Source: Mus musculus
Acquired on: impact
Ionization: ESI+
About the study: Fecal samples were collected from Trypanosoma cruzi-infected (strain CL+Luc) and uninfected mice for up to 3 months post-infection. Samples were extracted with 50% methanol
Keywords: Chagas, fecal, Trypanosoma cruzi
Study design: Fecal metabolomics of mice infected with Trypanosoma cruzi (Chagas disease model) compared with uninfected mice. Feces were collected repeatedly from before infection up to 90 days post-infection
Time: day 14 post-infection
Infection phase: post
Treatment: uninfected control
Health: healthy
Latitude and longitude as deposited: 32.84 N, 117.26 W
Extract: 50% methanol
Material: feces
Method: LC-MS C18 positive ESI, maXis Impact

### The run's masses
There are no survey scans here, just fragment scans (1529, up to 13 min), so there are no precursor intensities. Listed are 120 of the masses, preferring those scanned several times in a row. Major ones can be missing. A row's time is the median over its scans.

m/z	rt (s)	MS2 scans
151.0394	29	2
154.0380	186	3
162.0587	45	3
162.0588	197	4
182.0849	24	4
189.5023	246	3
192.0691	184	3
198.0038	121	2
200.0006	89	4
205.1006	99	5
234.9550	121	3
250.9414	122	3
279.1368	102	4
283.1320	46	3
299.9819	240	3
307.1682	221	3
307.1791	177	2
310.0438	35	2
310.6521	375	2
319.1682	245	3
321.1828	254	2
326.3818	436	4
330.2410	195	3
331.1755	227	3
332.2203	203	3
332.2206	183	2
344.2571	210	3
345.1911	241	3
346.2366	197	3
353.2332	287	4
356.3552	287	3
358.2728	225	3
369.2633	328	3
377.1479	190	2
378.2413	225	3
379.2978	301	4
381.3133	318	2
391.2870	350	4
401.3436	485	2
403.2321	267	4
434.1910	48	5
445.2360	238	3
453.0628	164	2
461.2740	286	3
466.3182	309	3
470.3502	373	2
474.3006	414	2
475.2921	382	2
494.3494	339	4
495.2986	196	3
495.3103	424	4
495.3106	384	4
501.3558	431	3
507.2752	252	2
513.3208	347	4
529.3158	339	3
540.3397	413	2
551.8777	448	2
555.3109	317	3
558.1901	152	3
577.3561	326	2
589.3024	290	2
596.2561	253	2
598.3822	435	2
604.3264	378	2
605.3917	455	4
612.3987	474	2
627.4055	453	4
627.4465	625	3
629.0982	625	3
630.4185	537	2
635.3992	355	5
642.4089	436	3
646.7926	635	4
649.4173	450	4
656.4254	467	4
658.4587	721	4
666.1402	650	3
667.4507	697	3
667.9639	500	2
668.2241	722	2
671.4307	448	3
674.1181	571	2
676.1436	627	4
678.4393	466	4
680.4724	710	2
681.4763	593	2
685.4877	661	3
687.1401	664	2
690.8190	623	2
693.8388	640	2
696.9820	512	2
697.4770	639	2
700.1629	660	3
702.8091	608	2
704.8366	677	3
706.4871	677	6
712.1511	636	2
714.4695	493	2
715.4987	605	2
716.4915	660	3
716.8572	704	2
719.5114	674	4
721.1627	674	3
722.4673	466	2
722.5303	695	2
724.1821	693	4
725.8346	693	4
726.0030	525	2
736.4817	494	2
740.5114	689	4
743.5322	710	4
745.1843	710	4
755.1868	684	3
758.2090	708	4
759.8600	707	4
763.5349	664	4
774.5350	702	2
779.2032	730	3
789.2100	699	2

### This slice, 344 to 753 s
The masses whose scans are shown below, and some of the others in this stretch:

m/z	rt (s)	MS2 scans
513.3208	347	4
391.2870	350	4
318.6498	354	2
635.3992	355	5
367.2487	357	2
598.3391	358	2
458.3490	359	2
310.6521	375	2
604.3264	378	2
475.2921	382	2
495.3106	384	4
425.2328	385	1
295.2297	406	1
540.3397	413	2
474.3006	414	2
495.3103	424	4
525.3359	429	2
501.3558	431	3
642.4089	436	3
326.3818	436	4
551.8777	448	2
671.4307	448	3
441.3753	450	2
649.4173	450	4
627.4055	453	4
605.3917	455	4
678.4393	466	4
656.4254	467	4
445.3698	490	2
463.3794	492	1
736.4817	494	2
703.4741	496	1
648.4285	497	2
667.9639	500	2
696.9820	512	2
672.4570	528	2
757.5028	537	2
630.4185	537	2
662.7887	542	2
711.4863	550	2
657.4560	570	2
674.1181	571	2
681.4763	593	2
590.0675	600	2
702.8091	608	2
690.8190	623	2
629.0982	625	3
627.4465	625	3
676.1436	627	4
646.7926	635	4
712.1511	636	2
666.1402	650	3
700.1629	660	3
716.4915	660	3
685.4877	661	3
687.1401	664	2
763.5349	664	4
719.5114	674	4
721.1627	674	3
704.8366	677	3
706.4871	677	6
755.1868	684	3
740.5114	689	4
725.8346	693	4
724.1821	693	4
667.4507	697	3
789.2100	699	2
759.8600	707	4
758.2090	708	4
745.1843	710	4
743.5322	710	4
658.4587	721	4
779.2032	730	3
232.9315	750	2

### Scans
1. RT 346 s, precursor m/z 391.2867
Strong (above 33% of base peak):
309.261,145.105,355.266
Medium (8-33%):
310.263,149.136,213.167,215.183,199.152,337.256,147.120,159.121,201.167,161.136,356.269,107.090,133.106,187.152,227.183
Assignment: The ion is C24H39O4+. A better scan would help confirm this. Much of the strong signal is not assigned to this ion.

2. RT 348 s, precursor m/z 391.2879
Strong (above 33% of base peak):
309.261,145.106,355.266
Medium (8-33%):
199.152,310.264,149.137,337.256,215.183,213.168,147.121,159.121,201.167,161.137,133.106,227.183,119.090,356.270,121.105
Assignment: The ion is C24H39O4+. A better scan would help confirm this. Much of the strong signal is not assigned to this ion.

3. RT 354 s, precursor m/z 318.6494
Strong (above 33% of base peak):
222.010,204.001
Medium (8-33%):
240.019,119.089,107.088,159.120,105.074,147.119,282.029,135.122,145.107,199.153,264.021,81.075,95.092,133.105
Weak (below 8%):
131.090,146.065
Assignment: Unknown.

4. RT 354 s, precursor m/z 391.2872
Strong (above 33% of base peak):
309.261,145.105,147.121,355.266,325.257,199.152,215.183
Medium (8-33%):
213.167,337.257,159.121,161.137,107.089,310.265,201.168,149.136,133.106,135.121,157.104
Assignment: The ion is C24H39O4+. A better scan would help confirm this. Much of the strong signal is not assigned to this ion.

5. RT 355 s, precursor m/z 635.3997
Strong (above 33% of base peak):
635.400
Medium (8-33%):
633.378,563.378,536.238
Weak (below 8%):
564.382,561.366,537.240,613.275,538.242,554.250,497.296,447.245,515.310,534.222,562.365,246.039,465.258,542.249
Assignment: The ion is C30H60NaO12+. This ion alone may not settle the call.

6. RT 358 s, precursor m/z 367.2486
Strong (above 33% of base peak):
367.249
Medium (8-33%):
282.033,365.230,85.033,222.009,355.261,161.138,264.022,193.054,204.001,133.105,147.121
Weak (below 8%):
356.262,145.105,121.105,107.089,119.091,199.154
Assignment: Best ion formula, uncertain: C21H35O5+. A better scan would help confirm this.

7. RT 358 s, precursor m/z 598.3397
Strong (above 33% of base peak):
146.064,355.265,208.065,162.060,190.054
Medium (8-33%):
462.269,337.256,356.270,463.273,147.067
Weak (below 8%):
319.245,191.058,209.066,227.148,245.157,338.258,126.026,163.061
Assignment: Ranked ion formulas (unconfirmed): C31H52NO8S+, score 0.08.

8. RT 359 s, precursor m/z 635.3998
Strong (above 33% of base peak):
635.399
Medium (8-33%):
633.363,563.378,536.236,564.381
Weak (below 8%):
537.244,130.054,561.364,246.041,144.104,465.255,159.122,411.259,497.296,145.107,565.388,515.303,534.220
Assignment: Best ion formula, uncertain: C30H60NaO12+. This ion alone may not settle the call.

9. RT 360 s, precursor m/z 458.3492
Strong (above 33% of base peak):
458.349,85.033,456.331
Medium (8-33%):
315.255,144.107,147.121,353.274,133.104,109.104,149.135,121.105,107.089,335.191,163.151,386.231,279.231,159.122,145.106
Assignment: Best ion formula, uncertain: C25H48NO6+. Much of the strong signal is not assigned to this ion.

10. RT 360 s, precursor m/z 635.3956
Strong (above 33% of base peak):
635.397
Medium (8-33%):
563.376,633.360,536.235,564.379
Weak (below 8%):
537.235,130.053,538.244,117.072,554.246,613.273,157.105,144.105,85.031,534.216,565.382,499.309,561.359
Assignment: Best ion formula, uncertain: C30H60NaO12+. This ion alone may not settle the call.

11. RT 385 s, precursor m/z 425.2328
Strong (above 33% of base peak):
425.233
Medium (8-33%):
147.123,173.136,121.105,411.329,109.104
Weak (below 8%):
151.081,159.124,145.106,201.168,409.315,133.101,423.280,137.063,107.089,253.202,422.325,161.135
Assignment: Best ion formula, uncertain: C24H34NaO5+. A better scan would help confirm this.

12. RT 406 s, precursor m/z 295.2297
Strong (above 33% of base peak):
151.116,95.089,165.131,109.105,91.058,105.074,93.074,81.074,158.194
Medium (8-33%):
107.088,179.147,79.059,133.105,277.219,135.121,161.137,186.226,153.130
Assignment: The ion is C18H31O3+. A better scan would help confirm this. Much of the strong signal is not assigned to this ion.

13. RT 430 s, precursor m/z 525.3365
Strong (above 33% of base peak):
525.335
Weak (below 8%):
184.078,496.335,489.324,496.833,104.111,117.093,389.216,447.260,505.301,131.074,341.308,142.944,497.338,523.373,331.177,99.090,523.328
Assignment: Not annotated.

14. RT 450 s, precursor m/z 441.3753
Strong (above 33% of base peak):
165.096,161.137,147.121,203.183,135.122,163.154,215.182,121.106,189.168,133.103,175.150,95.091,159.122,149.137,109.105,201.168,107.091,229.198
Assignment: Best ion formula, uncertain: C30H49O2+. Much of the strong signal is not assigned to this ion.

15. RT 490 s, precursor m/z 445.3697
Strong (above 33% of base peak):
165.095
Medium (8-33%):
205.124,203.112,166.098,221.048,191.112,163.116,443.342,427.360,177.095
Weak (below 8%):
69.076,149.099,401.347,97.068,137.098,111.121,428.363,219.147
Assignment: Best ion formula, uncertain: C29H49O3+. A better scan would help confirm this. Much of the strong signal is not assigned to this ion.

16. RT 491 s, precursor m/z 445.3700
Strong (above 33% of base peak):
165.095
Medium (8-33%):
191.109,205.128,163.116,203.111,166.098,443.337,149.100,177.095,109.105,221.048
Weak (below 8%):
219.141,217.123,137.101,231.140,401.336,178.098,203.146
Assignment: Best ion formula, uncertain: C29H49O3+. A better scan would help confirm this. Much of the strong signal is not assigned to this ion.

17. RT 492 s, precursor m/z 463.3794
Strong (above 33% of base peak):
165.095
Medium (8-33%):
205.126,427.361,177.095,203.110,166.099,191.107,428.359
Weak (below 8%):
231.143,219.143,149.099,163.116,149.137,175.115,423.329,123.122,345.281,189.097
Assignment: Best ion formula, uncertain: C29H51O4+. A better scan would help confirm this. Much of the strong signal is not assigned to this ion.

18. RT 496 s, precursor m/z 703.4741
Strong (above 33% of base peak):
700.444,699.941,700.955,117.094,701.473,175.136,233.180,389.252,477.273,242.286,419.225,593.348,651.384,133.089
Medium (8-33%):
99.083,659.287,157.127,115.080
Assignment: No confident match or formula.

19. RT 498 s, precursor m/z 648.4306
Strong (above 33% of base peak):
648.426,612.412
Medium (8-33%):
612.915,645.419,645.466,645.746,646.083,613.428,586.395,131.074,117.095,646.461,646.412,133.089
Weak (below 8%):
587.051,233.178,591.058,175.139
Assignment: Mass differences fit 2 H2O to 612.412.

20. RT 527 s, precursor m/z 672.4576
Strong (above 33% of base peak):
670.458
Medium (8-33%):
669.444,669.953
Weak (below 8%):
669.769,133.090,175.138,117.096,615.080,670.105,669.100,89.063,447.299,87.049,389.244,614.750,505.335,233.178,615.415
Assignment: Best ion formula, uncertain: C32H66NO13+. This spectrum alone may not be enough to confirm it. Much of the strong signal is not assigned to this ion.

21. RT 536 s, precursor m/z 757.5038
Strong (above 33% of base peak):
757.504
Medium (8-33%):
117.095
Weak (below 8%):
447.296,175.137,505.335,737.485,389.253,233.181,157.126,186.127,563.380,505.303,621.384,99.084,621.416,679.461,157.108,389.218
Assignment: Mass differences fit C6H6 to 679.461.

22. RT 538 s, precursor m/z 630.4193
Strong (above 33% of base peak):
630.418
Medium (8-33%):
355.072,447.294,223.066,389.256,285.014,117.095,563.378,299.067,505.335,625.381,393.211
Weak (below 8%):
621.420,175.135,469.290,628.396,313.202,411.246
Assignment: Likely siloxane background ion. A better scan would help confirm this.

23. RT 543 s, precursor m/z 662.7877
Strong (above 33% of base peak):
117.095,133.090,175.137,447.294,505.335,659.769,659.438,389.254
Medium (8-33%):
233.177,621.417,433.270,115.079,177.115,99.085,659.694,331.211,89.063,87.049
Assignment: No confident match or formula.

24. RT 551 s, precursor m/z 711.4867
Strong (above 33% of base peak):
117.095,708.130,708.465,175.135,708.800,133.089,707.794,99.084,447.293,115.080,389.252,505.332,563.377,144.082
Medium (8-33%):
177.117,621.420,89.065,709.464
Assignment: No confident match or formula.

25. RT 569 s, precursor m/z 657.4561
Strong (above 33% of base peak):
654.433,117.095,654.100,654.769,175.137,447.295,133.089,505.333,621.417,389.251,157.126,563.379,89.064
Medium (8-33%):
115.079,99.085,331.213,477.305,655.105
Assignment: Best ion formula, uncertain: C34H66NaO10+. This spectrum alone may not be enough to confirm it. Much of the strong signal is not assigned to this ion.

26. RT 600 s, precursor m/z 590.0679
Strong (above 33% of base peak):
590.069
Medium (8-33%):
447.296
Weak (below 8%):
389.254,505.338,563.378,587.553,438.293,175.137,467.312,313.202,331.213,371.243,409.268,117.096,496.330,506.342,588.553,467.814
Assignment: Likely inorganic or metal-containing ion. A better scan would help confirm this.

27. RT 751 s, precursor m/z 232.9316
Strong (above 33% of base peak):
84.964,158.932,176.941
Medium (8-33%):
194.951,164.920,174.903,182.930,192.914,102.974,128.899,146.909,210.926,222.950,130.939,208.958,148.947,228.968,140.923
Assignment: Likely inorganic or metal-containing ion.

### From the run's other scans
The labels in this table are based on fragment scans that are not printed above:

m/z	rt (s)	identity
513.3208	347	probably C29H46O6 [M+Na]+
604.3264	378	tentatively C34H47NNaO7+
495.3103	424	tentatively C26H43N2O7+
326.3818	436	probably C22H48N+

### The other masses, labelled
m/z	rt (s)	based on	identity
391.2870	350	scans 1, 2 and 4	probably C24H39O4+ (the spectrum may be mixed)
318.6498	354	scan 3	unassigned
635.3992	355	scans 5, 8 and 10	probably C30H60NaO12+
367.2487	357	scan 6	tentatively C21H35O5+
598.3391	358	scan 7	unassigned
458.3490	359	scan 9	tentatively C25H48NO6+ (the spectrum may be mixed)
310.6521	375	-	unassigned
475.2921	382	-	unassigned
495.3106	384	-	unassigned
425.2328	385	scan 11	tentatively C24H34NaO5+
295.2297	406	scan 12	probably C18H31O3+ (the spectrum may be mixed)
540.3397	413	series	probably a PEG-type polymer or detergent, one of a series with steps of C2H4O
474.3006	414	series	probably a PEG-type polymer or detergent, one of a series with steps of C2H4O
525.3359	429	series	probably a PEG-type polymer or detergent, one of a series with steps of C2H4O
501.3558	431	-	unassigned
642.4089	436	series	probably a PEG-type polymer or detergent, one of a series with steps of C2H4O
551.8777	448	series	probably a PEG-type polymer or detergent, one of a series with steps of C2H4O
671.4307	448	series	probably a PEG-type polymer or detergent, one of a series with steps of C2H4O
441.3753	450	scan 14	tentatively C30H49O2+ (the spectrum may be mixed)
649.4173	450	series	probably a PEG-type polymer or detergent, one of a series with steps of C2H4O
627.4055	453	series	probably a PEG-type polymer or detergent, one of a series with steps of C2H4O
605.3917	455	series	probably a PEG-type polymer or detergent, one of a series with steps of C2H4O
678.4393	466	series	probably a PEG-type polymer or detergent, one of a series with steps of C2H4O
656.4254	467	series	probably a PEG-type polymer or detergent, one of a series with steps of C2H4O
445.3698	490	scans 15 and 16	tentatively C29H49O3+ (the spectrum may be mixed)
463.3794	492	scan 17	tentatively C29H51O4+ (the spectrum may be mixed)
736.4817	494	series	probably a PEG-type polymer or detergent, one of a series with steps of C2H4O
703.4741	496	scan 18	unassigned
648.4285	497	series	probably a PEG-type polymer or detergent, one of a series with steps of C2H4O
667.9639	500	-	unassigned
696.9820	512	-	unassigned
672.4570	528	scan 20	tentatively C32H66NO13+ (the spectrum may be mixed)
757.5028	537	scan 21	unassigned
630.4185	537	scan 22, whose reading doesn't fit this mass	unassigned
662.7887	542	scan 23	unassigned
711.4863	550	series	probably a PEG-type polymer or detergent, one of a series with steps of C2H4O
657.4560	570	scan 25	tentatively C34H66NaO10+ (the spectrum may be mixed), in a PEG-type series, so probably a contaminant
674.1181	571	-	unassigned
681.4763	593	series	probably a PEG-type polymer or detergent, one of a series with steps of C2H4O
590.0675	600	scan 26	probably an inorganic or metal-containing ion
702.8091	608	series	probably a PEG-type polymer or detergent, one of a series with steps of C2H4O
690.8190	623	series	probably a PEG-type polymer or detergent, one of a series with steps of C2H4O
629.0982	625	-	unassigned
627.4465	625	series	probably a PEG-type polymer or detergent, one of a series with steps of C2H4O
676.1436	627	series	probably a PEG-type polymer or detergent, one of a series with steps of C2H4O
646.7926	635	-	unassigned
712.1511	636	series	probably a PEG-type polymer or detergent, one of a series with steps of C2H4O
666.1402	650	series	probably a PEG-type polymer or detergent, one of a series with steps of C2H4O
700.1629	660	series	probably a PEG-type polymer or detergent, one of a series with steps of C2H4O
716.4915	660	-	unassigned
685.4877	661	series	probably a PEG-type polymer or detergent, one of a series with steps of C2H4O
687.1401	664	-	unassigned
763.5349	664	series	probably a PEG-type polymer or detergent, one of a series with steps of C2H4O
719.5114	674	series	probably a PEG-type polymer or detergent, one of a series with steps of C2H4O
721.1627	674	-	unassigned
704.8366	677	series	probably a PEG-type polymer or detergent, one of a series with steps of C2H4O
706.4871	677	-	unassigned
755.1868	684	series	probably a PEG-type polymer or detergent, one of a series with steps of C2H4O
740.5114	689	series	probably a PEG-type polymer or detergent, one of a series with steps of C2H4O
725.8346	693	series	probably a PEG-type polymer or detergent, one of a series with steps of C2H4O
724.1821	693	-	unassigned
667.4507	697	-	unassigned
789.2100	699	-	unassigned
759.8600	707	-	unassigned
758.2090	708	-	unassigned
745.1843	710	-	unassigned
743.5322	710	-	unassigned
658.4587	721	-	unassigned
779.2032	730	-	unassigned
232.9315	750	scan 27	probably an inorganic or metal-containing ion